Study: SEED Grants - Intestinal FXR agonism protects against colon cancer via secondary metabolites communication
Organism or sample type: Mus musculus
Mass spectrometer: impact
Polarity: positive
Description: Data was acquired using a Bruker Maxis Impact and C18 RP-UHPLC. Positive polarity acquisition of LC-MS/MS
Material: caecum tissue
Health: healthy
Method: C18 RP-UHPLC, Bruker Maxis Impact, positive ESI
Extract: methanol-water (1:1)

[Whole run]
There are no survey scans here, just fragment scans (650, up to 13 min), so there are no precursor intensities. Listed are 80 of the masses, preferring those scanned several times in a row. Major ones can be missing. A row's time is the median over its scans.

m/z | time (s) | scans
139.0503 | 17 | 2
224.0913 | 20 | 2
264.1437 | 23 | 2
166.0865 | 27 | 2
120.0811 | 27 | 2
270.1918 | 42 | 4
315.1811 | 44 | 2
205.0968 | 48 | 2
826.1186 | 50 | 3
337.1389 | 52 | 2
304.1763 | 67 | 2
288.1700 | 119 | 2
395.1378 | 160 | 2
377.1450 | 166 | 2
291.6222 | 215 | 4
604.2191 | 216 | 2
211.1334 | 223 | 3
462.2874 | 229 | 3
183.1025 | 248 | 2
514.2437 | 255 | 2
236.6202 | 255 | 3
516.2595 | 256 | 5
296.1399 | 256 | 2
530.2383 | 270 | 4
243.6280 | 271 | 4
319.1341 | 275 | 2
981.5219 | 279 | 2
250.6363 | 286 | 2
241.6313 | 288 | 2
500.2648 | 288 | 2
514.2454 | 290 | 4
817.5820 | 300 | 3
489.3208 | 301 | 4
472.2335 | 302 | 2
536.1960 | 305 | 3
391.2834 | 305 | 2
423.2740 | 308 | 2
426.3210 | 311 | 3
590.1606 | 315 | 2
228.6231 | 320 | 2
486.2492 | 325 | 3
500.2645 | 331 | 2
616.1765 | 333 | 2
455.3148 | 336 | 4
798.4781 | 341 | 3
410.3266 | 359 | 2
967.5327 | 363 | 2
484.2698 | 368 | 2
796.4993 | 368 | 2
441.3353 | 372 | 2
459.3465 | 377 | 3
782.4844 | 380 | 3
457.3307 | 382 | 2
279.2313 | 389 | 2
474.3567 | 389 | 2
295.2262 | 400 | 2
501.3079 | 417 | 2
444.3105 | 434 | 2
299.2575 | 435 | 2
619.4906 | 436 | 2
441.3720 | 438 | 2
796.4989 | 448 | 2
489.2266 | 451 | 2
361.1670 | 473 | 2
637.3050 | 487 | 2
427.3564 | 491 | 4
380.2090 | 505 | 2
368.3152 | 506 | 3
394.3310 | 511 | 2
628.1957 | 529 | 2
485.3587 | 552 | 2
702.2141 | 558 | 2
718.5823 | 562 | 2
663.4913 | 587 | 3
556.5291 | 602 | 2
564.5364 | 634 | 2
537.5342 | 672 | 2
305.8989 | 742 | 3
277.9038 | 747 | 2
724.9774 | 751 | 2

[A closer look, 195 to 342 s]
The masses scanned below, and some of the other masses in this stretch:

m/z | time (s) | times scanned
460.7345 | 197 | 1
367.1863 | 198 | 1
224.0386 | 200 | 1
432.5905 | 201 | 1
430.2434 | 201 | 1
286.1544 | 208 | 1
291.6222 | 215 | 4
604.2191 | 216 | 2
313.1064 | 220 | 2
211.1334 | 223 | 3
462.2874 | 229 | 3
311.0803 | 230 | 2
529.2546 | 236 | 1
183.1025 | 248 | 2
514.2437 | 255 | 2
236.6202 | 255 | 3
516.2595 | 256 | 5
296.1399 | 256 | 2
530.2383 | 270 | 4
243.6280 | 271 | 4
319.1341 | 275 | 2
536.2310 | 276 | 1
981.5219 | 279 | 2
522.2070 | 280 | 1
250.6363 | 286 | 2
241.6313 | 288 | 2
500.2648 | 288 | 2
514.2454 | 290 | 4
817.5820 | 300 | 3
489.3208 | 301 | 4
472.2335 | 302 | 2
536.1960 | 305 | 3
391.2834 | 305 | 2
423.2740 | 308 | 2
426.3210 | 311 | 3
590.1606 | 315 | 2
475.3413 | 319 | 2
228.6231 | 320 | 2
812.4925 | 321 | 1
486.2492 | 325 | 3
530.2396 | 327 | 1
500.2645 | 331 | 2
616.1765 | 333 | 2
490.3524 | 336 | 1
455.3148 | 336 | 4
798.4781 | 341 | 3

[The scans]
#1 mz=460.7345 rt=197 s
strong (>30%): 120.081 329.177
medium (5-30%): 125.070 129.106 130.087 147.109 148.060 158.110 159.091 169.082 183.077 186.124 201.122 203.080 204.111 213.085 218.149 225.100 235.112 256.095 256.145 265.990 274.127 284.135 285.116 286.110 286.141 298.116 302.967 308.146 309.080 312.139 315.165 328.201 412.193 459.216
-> Low-mass fragments fit 159.091 C10H11N2+, 120.081 C8H10N+.

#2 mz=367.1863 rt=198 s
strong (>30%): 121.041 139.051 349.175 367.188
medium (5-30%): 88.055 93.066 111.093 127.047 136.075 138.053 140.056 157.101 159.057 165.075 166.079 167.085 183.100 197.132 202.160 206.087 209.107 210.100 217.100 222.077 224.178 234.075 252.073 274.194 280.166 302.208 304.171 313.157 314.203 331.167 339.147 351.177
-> Mass differences fit 2 H2O to 331.167. Low-mass fragments fit 157.101 C12H13+, 139.051 C6H7N2O2+.

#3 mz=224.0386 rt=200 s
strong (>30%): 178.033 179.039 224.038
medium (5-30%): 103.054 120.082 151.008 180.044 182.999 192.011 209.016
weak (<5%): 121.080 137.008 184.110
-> Mass differences fit CH2O2 to 178.033. Low-mass fragments fit 103.054 C8H7+.

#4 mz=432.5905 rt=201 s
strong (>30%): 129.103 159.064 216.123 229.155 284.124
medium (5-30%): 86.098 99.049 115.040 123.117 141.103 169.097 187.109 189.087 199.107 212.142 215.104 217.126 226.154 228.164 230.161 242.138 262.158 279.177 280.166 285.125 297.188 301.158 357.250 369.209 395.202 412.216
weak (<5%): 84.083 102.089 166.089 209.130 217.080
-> Low-mass fragments fit 141.103 C7H13N2O+, 123.117 C9H15+.

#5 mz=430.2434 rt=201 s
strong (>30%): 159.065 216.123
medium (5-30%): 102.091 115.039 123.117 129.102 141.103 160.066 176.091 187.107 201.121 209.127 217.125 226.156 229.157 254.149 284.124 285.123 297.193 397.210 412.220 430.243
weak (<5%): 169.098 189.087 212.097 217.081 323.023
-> Tentatively COC(=O)CCC(=O)OCCN1C(C)(C)CC(OC(=O)CCC(=O)OC)CC1(C)C (C21H35NO8, [M+H]+). (p = 0.62). Likely class: Carboxylic acids and derivatives. A better scan would help confirm this.
Peak formulas, by exact mass: 102.091 C5H12NO+ | 115.039 C5H7O3+ | 123.117 C9H15+ | 159.065 C7H11O4+ | 216.123 C10H18NO4+ | 430.243 C21H36NO8+ (precursor)
Possible structures for C21H35NO8 [M+H]+ (probability): 0.62 COC(=O)CCC(=O)OCCN1C(C)(C)CC(OC(=O)CCC(=O)OC)CC1(C)C | 0.38 other

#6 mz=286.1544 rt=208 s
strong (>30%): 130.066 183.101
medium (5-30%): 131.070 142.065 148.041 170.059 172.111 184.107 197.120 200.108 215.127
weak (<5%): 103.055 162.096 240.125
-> C16H20N3O2+; most likely C16H19N3O2 as [M+H]+. No structure assigned. (p = 0.91).
Peak formulas, by exact mass: 103.055 C8H7+ (C8H13N3O2 lost) | 130.066 C9H8N+ (C7H12N2O2 lost) | 142.065 C10H8N+ (C6H12N2O2 lost) | 183.101 C8H13N3O2+• | 184.107 C8H14N3O2+ (C8H6 lost) | 197.120 C14H15N+•

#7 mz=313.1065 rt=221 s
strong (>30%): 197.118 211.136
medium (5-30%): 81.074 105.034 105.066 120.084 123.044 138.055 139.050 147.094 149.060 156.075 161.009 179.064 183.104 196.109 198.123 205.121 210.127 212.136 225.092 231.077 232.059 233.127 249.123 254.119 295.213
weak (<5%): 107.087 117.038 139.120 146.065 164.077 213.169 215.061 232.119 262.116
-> Ion formula probably C18H17O5+. A better scan would help confirm this. Some main peaks are unassigned, so the spectrum may be mixed.

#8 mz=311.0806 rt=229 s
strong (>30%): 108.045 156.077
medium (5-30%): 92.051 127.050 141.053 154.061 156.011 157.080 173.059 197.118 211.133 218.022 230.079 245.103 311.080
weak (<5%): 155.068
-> Likely Sulfadimethoxine, COc1cc(NS(=O)(=O)c2ccc(N)cc2)nc(OC)n1 (C12H14N4O4S, [M+H]+). (p = 0.78).
Peak formulas, by exact mass: 108.045 C6H6NO+ | 127.050 C5H7N2O2+ (C7H8N2O2S lost) | 154.061 C6H8N3O2+ (*Nc1cc(OC)nc(OC)n1) | 156.011 C6H6NO2S+ (*S(=O)(=O)c1ccc(N)cc1) | 156.077 C6H10N3O2+ (*Nc1cc(OC)nc(OC)n1) | 173.059 C9H7N3O+• | 245.103 C12H13N4O2+ (H2O2S lost) | 311.080 C12H15N4O4S+ (precursor)
Possible structures for C12H14N4O4S [M+H]+ (probability): 0.78 Sulfadimethoxine, COc1cc(NS(=O)(=O)c2ccc(N)cc2)nc(OC)n1 | 0.09 sulphamoprine, COc1cc(OC)nc(NS(=O)(=O)c2ccc(N)cc2)n1 | 0.05 Sulfadoxine, COc1ncnc(NS(=O)(=O)c2ccc(N)cc2)c1OC | 0.08 other

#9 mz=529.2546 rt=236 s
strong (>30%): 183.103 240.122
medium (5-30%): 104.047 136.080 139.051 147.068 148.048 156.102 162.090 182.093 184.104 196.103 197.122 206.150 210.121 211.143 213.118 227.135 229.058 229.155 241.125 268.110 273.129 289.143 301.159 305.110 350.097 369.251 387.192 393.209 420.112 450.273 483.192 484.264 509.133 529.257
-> Low-mass fragments fit 156.102 C8H14NO2+, 139.051 C6H7N2O2+.

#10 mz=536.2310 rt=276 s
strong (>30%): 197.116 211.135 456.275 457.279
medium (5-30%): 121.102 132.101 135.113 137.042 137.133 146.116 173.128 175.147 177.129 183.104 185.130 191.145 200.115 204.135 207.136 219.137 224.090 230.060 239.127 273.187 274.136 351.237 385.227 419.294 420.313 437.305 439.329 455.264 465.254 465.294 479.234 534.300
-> Mass differences fit SO3 to 456.275. Low-mass fragments fit 173.128 C8H17N2O2+, 137.133 C10H17+, 135.113 C5H15N2O2+, 121.102 C9H13+.

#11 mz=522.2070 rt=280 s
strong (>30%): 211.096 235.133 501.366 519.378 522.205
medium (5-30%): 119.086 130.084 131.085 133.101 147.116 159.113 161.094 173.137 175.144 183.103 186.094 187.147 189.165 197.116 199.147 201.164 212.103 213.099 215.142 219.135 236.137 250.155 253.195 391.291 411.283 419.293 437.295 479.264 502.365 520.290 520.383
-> Low-mass fragments fit 159.113 C7H15N2O2+, 133.101 C10H13+, 119.086 C9H11+.

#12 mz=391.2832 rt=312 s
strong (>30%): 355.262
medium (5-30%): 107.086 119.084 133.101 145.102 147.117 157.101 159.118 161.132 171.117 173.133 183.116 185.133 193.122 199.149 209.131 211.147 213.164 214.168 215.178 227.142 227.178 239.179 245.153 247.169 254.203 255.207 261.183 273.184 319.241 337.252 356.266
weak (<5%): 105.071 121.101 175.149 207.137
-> Putatively cholic acid (C24H40O5, [M+H-H2O]+): OC1CCC2(C)C(C1)CC(O)C1C2CC(O)C2(C)C(C(C)CCC(=O)O)CCC12 Alternative with the same formula: CC(CCC(=O)O)C1CCC2(O)C3C(O)CC4CC(O)CCC4(C)C3CCC12C.
Peak formulas, by exact mass: 107.086 C8H11+ | 121.101 C9H13+ | 133.101 C10H13+ | 145.102 C11H13+ | 147.117 C11H15+ | 157.101 C12H13+ | 159.118 C12H15+ | 161.132 C12H17+ | 171.117 C13H15+ | 173.133 C13H17+ | 175.149 C13H19+ | 185.133 C14H17+ | 193.122 C12H17O2+ (C12H22O2 lost) | 199.149 C15H19+ (C9H20O4 lost) | 207.137 C13H19O2+ (C11H20O2 lost) | 213.164 C16H21+ (C8H18O4 lost) | 245.153 C16H21O2+ (C8H18O2 lost) | 247.169 C16H23O2+ (C8H16O2 lost) | 254.203 C19H26+• | 273.184 C18H25O2+ (C6H14O2 lost) | 337.252 C24H33O+ (3 H2O lost)

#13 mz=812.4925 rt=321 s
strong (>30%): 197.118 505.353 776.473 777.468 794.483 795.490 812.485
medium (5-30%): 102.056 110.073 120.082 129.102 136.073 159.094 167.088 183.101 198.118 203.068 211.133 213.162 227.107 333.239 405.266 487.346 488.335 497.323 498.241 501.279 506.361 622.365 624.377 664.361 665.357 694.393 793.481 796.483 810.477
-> Ion formula probably C46H70NO11+. (p = 0.54).
Peak formulas, by exact mass: 183.101 C10H15O3+ | 197.118 C11H17O3+ | 211.133 C12H19O3+ | 227.107 C15H15O2+ | 405.266 C27H35NO2+• | 487.346 C33H45NO2+• | 505.353 C30H49O6+ | 506.361 C33H48NO3+ | 664.361 C39H52O9+• | 694.393 C40H56NO9+ (C6H14O2 lost) | 776.473 C46H66NO9+ (2 H2O lost) | 794.483 C46H68NO10+ (H2O lost) | 795.490 C46H69NO10+• | 812.485 C46H70NO11+ (precursor)
Possible structures for C46H69NO11 [M+H]+ (probability): 0.06 CC1=CC(C)C(=O)CC(C(C)CC2CCC(O)CC2)OC(=O)C2CCCN2C(=O)C(=O)C2(O)OC(CCC2C)CC(O)C(C)=CC=CC=CC(C)CCC(=O)CC1O | 0.04 saponaceol A, COC(=O)C(Cc1ccccc1)NC(=O)CC(C)(O)CC(=O)OC1C(O)CC2(C)C3=C(CCC2C1(C)C)C1(C)CCC(C2CCC(C(C)(C)O)OC2O)C1(C)C(O)C3 | 0.04 COC1CC(CC(C)C2CC=C(C)C(O)CC(=O)C(C)CC(C)C=CC=CC=C(C)C(O)CC3CCC(C)C(O)(O3)C(=O)C(=O)N3CCCCC3C(=O)O2)CCC1=O | 0.86 other

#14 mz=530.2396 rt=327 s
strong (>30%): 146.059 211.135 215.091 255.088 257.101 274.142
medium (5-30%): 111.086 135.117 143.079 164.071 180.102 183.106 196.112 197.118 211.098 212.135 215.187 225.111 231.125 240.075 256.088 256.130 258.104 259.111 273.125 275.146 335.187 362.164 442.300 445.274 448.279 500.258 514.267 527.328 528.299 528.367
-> Low-mass fragments fit 135.117 C10H15+.

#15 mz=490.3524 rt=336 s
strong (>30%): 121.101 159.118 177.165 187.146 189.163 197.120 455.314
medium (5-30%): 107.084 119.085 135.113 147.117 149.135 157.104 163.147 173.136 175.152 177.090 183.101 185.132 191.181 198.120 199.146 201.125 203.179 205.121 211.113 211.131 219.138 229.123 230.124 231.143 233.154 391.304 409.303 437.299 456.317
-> Ion formula probably C29H48NO5+.

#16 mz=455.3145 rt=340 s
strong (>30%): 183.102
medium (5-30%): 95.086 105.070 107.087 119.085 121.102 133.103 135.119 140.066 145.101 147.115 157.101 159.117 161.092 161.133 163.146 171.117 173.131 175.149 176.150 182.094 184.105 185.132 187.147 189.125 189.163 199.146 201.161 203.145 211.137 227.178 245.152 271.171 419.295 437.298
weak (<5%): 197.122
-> Ion formula C29H43O4+; adduct and structure open. A better scan would help confirm this. (p = 0.93).
Peak formulas, by exact mass: 95.086 C7H11+ | 105.070 C8H9+ | 119.085 C9H11+ | 145.101 C11H13+ | 157.101 C12H13+ | 159.117 C12H15+ | 161.133 C12H17+ | 171.117 C13H15+ | 175.149 C13H19+ | 183.102 C10H15O3+ | 185.132 C14H17+ | 189.163 C14H21+ | 271.171 C18H23O2+ (C11H20O2 lost) | 419.295 C29H39O2+ (2 H2O lost)

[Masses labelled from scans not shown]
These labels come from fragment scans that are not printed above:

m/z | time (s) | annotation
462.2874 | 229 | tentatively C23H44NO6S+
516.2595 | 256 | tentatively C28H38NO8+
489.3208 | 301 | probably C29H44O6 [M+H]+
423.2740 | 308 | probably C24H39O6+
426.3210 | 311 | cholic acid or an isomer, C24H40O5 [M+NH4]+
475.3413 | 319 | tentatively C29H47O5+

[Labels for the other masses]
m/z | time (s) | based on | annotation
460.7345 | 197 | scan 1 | unlabelled
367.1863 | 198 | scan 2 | unlabelled
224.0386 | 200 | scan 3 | unlabelled
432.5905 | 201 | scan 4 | unlabelled
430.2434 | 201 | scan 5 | tentatively COC(=O)CCC(=O)OCCN1C(C)(C)CC(OC(=O)CCC(=O)OC)CC1(C)C, C21H35NO8 [M+H]+, usually a lab contaminant
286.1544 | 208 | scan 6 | probably C16H19N3O2 [M+H]+
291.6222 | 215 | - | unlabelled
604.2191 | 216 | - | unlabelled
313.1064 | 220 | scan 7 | tentatively C18H17O5+ (the spectrum may be mixed)
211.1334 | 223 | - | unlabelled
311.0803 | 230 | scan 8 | likely Sulfadimethoxine, C12H14N4O4S [M+H]+, often an added standard
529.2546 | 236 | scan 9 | unlabelled
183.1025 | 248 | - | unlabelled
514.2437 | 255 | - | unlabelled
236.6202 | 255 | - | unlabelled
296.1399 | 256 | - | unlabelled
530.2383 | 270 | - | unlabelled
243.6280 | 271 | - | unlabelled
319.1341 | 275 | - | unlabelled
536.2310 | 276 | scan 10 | unlabelled
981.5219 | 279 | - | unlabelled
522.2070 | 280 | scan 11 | unlabelled
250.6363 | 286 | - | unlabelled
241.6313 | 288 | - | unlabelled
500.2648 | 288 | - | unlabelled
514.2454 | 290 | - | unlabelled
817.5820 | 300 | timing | probably [2M+H]+ of the molecule that gives 391.2834 (putatively cholic acid or an isomer)
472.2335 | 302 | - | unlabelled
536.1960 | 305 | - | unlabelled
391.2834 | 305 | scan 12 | putatively cholic acid or an isomer, C24H40O5 [M+H-H2O]+
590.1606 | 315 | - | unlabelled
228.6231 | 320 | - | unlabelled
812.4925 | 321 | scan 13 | tentatively C46H70NO11+
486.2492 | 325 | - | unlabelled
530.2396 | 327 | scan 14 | unlabelled
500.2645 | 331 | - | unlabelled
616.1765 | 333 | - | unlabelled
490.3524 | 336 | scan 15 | tentatively C29H48NO5+
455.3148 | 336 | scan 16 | probably C29H43O4+
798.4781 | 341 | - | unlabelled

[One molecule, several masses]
- At 305 s, 2 masses probably come from one molecule, putatively cholic acid or an isomer (C24H40O5): 391.2834 [M+H-H2O]+ and 817.5820 [2M+H]+.